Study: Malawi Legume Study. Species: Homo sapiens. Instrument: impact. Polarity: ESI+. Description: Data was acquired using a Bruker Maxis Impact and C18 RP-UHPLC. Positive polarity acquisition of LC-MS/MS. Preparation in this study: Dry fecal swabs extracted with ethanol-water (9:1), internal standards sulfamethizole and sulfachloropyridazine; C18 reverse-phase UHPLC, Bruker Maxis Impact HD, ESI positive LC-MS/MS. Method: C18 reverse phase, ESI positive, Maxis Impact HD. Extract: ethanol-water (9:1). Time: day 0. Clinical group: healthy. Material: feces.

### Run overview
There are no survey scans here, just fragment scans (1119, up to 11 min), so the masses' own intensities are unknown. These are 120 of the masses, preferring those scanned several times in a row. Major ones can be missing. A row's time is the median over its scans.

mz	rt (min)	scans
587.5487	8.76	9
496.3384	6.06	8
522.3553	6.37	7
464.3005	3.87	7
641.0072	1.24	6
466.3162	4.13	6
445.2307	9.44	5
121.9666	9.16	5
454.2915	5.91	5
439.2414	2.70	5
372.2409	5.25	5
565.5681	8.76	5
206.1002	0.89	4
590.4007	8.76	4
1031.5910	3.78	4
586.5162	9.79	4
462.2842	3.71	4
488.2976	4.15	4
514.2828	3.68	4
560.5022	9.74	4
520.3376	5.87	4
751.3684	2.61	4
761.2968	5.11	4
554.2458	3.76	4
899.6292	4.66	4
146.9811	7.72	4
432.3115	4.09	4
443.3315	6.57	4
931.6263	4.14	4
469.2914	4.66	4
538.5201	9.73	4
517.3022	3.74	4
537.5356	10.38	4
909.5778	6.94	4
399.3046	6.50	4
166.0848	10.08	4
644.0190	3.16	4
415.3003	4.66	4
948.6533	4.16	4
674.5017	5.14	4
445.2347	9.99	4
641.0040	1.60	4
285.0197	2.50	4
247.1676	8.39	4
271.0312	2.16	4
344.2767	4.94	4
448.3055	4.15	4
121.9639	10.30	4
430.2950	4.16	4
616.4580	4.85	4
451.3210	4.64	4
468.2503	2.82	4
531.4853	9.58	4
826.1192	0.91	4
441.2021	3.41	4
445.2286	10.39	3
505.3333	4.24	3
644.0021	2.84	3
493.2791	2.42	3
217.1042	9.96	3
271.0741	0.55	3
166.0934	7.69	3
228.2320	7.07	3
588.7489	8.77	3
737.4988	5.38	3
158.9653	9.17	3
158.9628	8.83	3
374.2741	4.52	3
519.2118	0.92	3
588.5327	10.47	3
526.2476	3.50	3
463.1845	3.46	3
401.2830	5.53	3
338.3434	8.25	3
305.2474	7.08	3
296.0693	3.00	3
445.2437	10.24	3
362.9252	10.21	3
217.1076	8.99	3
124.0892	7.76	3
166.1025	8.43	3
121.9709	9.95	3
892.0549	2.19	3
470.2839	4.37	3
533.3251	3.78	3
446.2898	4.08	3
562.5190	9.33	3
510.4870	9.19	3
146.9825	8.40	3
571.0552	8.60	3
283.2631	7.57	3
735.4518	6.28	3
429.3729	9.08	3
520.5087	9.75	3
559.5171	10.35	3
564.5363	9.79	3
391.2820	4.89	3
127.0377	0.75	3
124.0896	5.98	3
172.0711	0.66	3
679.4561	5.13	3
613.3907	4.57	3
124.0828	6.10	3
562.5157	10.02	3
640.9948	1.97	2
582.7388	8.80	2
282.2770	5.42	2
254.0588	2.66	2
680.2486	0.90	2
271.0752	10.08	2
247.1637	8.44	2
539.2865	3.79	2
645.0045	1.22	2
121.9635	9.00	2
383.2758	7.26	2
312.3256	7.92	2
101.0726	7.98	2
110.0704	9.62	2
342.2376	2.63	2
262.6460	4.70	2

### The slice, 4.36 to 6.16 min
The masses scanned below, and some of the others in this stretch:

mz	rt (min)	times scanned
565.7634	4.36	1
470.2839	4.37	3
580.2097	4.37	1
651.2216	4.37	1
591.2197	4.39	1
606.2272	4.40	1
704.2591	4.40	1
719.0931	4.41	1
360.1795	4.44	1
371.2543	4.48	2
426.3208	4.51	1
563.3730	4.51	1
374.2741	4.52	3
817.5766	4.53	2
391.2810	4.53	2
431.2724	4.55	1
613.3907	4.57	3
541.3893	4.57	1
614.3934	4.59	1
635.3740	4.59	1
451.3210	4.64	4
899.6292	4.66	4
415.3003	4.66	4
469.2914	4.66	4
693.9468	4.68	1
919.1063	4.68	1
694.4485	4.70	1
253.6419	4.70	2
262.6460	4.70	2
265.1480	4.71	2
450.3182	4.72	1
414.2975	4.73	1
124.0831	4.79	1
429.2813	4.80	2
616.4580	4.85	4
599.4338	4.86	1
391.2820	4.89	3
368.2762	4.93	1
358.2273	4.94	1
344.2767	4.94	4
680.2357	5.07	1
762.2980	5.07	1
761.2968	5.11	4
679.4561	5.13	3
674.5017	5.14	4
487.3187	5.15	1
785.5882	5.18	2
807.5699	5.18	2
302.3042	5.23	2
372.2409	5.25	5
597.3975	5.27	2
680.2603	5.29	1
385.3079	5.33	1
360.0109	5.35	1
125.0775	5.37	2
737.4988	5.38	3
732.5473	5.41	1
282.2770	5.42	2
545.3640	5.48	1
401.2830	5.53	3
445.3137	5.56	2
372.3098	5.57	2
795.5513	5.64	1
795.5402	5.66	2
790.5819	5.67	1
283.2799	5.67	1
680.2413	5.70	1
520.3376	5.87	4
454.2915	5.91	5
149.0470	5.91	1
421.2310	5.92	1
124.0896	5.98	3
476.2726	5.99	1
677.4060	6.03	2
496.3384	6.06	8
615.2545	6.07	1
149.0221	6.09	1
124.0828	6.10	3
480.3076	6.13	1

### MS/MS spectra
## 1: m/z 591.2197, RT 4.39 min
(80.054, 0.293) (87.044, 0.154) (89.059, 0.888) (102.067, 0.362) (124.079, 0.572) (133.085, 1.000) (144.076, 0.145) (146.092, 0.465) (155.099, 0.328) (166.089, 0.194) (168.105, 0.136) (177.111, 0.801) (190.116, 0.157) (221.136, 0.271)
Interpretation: By mass alone: 89.059 C4H9O2+, 87.044 C4H7O2+. Commonly read as 89.059 (polyethylene glycol unit), though other structures fit.

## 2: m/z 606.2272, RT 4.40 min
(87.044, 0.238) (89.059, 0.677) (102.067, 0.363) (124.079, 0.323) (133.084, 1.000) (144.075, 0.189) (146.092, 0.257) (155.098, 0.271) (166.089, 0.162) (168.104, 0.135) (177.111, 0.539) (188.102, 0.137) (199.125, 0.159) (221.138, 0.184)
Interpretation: Best ion formula, uncertain: C22H40NO18+. This spectrum alone may not be enough to confirm it.

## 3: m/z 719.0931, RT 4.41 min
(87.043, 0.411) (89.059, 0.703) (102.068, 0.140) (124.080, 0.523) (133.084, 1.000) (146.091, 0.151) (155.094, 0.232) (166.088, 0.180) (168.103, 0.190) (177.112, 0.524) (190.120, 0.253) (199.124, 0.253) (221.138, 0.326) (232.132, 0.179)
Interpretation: By mass alone: 146.091 C5H12N3O2+, 89.059 C4H9O2+, 87.043 C4H7O2+. Commonly read as 89.059 (polyethylene glycol unit), though other structures fit.

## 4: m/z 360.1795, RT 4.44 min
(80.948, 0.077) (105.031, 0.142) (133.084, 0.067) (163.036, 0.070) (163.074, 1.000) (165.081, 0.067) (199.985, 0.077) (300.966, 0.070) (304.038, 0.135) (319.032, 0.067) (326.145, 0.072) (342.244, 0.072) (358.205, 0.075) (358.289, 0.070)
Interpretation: Best ion formula, uncertain: C20H26NO5+. Another ion of the same compound would help confirm this.

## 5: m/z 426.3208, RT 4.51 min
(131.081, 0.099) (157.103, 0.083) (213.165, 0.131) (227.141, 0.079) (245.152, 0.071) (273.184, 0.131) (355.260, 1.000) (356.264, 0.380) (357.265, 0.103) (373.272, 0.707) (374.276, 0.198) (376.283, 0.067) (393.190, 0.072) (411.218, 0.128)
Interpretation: Fragment formulas: 376.283 C23H38NO3+, 373.272 C24H37O3+, 213.165 C16H21+. Composition C24H44NO5+; not identified further.

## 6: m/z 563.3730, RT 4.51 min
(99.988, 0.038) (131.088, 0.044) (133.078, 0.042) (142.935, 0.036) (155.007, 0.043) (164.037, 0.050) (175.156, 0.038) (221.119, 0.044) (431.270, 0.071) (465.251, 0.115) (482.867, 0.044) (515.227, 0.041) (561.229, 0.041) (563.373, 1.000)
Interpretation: Best ion formula, uncertain: C27H56NaO10+. Another ion of the same compound would help confirm this.

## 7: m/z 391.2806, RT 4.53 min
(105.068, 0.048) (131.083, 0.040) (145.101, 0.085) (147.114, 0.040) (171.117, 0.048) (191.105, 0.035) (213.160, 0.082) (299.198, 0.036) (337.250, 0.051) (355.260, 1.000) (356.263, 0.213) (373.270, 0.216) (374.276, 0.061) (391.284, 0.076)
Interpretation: Neutral losses: H2O to 373.270, 2 H2O to 355.260. Best ion formula, uncertain: C22H40NaO4+. This scan alone may not settle the call. Estimated probability 0.65.

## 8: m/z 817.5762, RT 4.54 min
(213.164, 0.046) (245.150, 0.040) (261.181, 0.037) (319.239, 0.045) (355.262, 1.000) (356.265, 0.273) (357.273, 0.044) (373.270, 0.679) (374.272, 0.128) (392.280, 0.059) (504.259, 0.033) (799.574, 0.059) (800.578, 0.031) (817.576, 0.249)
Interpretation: Assigned ions: 799.574 C48H79O9+, 355.262 C24H35O2+. Best ion formula, uncertain: C48H81O10+.

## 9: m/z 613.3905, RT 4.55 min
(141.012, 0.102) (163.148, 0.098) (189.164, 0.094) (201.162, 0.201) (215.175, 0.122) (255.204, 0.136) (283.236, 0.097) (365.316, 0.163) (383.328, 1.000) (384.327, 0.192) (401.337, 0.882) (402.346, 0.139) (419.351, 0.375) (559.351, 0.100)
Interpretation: Best ion formula, uncertain: C33H57O10+. This scan alone may not settle the call.

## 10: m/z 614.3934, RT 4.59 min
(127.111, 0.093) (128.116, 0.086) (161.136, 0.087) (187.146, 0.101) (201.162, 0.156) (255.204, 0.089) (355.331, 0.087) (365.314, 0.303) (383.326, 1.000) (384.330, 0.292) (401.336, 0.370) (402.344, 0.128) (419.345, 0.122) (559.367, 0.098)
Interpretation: Best ion formula, uncertain: C33H57O10+. What was isolated is the M+1 isotope of that ion.

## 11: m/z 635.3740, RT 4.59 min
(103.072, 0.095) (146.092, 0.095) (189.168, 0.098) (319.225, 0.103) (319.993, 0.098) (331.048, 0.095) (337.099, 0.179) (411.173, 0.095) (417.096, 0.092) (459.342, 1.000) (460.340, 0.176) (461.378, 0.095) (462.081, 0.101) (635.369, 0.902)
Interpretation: Neutral losses: C6H8O6 to 459.342.

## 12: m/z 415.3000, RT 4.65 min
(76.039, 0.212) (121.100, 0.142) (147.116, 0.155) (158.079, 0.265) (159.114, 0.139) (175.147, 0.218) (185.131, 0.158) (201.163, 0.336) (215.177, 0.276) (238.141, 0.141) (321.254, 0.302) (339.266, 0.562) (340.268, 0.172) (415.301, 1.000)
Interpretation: Composition C30H39O+; not identified further. Possibly formed in the source.

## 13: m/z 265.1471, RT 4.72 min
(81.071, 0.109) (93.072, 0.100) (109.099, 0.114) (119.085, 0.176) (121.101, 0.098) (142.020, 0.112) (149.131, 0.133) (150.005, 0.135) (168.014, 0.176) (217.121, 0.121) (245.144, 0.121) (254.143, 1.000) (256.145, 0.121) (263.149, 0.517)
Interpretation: By mass alone: 121.101 C9H13+, 81.071 C6H9+.

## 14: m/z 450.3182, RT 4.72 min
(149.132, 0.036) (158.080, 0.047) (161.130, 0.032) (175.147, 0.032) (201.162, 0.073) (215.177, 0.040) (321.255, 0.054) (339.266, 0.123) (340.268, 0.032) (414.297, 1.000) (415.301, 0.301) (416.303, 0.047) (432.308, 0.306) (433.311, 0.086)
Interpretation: Neutral losses: H2O to 432.308, 2 H2O to 414.297. Composition C26H44NO5+; not identified further. This scan alone may not settle the call. Estimated probability 0.95.

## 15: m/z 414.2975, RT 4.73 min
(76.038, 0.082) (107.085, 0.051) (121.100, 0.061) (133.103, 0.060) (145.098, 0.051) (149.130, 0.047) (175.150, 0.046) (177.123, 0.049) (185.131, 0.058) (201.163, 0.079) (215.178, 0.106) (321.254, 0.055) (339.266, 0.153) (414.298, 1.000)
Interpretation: Neutral losses: C2H5NO2 to 339.266. Best ion formula, uncertain: C26H40NO3+. Possibly formed in the source.

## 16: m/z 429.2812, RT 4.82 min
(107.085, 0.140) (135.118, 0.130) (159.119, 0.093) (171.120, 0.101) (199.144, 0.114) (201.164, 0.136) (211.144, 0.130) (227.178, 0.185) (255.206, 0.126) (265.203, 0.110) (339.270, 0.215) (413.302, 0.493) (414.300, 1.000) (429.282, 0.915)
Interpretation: By mass alone: 135.118 C10H15+.

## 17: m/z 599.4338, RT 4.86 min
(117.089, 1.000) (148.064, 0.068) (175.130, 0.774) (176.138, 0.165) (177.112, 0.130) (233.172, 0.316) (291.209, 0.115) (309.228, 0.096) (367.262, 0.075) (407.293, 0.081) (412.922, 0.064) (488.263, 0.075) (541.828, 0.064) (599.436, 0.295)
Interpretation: Assigned ions: 309.228 C15H33O6+, 291.209 C22H27+, 177.112 C8H17O4+. Best ion formula, uncertain: C30H63O11+. Some main peaks are unassigned, so the spectrum may be mixed.

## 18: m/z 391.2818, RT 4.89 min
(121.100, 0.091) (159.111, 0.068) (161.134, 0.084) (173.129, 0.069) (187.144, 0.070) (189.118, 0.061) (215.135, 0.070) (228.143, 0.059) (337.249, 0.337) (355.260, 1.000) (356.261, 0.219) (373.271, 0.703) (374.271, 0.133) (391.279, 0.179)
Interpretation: Neutral losses: H2O to 373.271, 2 H2O to 355.260, 3 H2O to 337.249. Best ion formula, uncertain: C24H39O4+. This scan alone may not settle the call.

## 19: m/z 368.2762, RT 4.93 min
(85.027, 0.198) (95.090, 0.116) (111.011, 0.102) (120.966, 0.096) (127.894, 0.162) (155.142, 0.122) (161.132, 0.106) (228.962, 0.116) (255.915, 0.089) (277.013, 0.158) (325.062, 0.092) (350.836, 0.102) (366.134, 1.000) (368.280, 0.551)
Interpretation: No confident match or formula.

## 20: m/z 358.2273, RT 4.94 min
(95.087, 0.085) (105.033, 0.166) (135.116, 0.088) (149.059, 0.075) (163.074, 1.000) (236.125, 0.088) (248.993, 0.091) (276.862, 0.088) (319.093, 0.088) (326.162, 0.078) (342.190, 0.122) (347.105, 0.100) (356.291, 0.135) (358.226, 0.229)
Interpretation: Best ion formula, uncertain: C24H28N3+. This scan alone may not settle the call. Some main peaks are unassigned, so the spectrum may be mixed.

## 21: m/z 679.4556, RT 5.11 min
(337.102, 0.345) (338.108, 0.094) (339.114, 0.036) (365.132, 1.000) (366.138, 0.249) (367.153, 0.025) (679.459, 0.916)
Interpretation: Best ion formula, uncertain: C33H68NaO12+. Another ion of the same compound would help confirm this.

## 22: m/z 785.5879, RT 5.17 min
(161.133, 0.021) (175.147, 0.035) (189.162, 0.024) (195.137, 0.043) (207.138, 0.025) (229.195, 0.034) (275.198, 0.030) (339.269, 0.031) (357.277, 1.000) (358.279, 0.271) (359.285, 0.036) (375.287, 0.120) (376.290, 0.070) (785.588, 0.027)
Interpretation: Peaks explained: 375.287 C24H39O3+, 357.277 C24H37O2+. Composition C48H81O8+; not identified further. Estimated probability 1.00.

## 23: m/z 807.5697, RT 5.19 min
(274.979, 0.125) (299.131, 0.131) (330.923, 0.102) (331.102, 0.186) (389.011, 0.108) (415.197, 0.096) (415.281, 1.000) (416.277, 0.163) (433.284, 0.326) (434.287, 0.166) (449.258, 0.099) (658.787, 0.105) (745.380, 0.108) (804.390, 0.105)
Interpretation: Composition C48H80NaO8+; not identified further. This scan alone may not settle the call. Estimated probability 0.97.

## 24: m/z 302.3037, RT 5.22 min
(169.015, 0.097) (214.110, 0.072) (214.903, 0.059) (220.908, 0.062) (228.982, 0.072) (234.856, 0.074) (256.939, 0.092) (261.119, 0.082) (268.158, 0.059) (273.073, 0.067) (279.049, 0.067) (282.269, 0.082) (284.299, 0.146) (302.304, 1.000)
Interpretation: Best ion formula, uncertain: C18H40NO2+. This scan alone may not settle the call.

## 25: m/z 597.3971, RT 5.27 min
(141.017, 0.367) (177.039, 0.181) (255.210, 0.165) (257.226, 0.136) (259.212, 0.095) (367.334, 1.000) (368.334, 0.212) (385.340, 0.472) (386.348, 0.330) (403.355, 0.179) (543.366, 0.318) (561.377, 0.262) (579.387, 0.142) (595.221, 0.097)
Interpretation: Neutral losses: H2O to 579.387, 2 H2O to 561.377, 3 H2O to 543.366. Best ion formula, uncertain: C33H57O9+. This scan alone may not settle the call. Estimated probability 0.83.

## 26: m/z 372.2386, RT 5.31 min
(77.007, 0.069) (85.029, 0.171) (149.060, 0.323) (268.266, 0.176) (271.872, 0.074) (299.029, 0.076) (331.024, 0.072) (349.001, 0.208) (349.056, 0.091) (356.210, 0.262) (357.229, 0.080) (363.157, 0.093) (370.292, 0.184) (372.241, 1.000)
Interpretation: Best ion formula, uncertain: C19H34NO6+. This spectrum alone may not be enough to confirm it.

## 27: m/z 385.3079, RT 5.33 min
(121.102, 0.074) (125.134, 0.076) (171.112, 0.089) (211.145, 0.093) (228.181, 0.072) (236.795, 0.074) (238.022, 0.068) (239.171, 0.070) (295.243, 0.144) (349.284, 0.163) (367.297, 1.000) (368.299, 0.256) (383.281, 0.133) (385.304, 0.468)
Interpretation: Neutral losses: H2O to 367.297. Best ion formula, uncertain: C26H41O2+. This scan alone may not settle the call. Estimated probability 0.82.

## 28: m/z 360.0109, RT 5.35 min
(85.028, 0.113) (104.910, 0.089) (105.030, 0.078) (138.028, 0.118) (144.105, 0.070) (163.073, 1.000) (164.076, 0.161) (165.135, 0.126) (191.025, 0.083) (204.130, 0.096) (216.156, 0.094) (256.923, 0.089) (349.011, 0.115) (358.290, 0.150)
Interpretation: Likely tenoxicam, CN1C(C(=O)Nc2ccccn2)=C(O)c2sccc2S1(=O)=O or a close isomer (C13H11N3O4S2, [M+Na]+). This scan alone may not settle the call. Estimated probability 0.71.
Possible structures for C13H11N3O4S2 [M+Na]+ (probability):
  tenoxicam, CN1C(C(=O)Nc2ccccn2)=C(O)c2sccc2S1(=O)=O 0.40
  sudoxicam, CN1C(C(=O)Nc2nccs2)=C(O)c2ccccc2S1(=O)=O 0.08
  other 0.52

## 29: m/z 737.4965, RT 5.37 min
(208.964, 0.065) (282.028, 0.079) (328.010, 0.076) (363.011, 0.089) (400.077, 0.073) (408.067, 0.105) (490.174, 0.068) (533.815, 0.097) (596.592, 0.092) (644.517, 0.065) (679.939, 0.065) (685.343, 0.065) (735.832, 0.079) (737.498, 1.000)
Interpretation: Best ion formula, uncertain: C36H74NaO13+. Another ion of the same compound would help confirm this.

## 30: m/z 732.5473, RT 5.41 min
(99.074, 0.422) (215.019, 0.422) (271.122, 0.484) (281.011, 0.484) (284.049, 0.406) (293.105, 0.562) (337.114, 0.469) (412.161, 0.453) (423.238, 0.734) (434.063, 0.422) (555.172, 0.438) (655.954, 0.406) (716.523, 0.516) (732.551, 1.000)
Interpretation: Best ion formula, uncertain: C36H78NO13+. This scan alone may not settle the call. Some main peaks are unassigned, so the spectrum may be mixed.

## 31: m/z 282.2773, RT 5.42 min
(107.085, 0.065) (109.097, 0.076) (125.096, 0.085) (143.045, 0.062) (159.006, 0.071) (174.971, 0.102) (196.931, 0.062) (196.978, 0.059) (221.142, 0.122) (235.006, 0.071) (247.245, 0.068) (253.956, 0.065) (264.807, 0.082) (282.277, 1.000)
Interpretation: Best ion formula, uncertain: C18H36NO+. This scan alone may not settle the call.

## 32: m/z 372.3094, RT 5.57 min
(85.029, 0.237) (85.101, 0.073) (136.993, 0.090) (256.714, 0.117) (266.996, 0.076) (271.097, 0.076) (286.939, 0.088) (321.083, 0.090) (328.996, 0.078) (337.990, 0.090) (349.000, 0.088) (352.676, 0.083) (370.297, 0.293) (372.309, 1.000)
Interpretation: Composition C21H42NO4+; not identified further. This scan alone may not settle the call.

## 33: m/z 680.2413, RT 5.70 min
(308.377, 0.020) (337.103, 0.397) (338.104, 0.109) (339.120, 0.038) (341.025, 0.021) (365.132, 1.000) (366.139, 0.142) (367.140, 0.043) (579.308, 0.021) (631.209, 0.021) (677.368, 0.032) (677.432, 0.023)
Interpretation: Tentative formulas, best first: C28H42NO18+ 0.30.

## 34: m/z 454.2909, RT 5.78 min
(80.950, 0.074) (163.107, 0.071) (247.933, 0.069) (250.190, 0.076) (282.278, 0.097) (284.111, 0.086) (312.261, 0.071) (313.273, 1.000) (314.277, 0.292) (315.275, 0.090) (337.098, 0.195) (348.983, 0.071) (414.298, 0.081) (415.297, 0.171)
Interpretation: Assigned ions: 313.273 C19H37O3+, 282.278 C18H36NO+. Level 3: LPE 16:0 | C21H44NO7P | [M+H]+.

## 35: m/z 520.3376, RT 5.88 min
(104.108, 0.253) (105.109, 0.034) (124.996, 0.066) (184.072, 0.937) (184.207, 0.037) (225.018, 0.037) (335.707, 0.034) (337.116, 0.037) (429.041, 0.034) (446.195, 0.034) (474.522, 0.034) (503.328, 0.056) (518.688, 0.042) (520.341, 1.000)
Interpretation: Lipid: LPC 18:2 (C26H50NO7P, [M+H]+).

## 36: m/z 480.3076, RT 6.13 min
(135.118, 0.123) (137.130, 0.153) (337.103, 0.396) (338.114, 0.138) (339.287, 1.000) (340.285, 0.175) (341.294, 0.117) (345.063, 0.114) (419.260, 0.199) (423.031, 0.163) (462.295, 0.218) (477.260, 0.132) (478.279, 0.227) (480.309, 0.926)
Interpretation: Peaks explained: 462.295 C23H45NO6P+, 340.285 C20H38NO3+. lysophosphatidylethanolamine; LPE 18:1; C23H46NO7P; [M+H]+.

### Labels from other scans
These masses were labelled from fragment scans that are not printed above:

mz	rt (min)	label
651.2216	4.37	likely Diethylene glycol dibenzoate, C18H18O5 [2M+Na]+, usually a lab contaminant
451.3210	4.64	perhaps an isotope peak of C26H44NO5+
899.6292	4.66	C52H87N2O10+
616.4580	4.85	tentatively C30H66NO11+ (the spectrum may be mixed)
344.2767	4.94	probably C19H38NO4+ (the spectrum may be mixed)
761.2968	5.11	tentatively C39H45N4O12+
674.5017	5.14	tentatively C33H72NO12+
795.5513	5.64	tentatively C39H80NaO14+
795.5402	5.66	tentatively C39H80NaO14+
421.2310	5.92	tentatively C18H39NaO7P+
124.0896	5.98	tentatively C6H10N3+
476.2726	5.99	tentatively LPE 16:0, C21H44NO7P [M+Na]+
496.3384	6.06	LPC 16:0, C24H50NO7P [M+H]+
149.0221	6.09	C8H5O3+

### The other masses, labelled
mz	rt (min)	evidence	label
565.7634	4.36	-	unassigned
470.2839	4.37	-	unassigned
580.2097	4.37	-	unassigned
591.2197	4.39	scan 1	unassigned
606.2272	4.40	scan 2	tentatively C22H40NO18+
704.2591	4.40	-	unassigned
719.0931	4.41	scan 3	unassigned
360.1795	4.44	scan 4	tentatively C20H26NO5+
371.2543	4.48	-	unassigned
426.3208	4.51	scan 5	probably C24H44NO5+
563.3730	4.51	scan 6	tentatively C27H56NaO10+
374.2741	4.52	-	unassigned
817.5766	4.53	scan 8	tentatively C48H81O10+
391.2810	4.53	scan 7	tentatively C22H40NaO4+
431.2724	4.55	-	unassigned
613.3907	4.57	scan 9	tentatively C33H57O10+
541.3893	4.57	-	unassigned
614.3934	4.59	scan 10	perhaps an isotope peak of C33H57O10+
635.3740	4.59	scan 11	unassigned
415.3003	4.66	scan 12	probably C30H39O+
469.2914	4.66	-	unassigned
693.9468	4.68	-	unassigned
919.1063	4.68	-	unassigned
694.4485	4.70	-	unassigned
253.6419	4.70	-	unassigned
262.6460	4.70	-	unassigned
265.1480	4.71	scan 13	unassigned
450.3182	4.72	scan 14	probably C26H44NO5+
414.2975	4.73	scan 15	tentatively C26H40NO3+
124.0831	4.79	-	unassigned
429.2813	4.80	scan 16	unassigned
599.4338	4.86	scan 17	tentatively C30H63O11+ (the spectrum may be mixed)
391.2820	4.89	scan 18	tentatively C24H39O4+
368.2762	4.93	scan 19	unassigned
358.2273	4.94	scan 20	tentatively C24H28N3+ (the spectrum may be mixed)
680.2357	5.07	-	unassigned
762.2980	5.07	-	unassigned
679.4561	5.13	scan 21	tentatively C33H68NaO12+
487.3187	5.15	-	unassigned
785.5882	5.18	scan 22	C48H81O8+
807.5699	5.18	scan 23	probably C48H80NaO8+
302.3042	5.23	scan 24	tentatively C18H40NO2+
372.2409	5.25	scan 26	tentatively C19H34NO6+
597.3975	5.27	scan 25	tentatively C33H57O9+
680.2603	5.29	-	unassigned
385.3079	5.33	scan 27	tentatively C26H41O2+
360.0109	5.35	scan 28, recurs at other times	likely tenoxicam or an isomer, C13H11N3O4S2 [M+Na]+ (perhaps background, or a peak's tail)
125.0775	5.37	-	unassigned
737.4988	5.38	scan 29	tentatively C36H74NaO13+
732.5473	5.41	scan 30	tentatively C36H78NO13+ (the spectrum may be mixed)
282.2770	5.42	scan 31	tentatively C18H36NO+
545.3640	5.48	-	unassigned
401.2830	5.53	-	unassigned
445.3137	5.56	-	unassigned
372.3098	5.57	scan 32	probably C21H42NO4+
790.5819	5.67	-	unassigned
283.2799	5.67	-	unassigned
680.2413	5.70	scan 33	unassigned
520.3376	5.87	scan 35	LPC 18:2, C26H50NO7P [M+H]+
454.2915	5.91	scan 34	LPE 16:0, C21H44NO7P [M+H]+
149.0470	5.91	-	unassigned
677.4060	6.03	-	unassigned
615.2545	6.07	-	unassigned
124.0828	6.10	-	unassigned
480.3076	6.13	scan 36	LPE 18:1, C23H46NO7P [M+H]+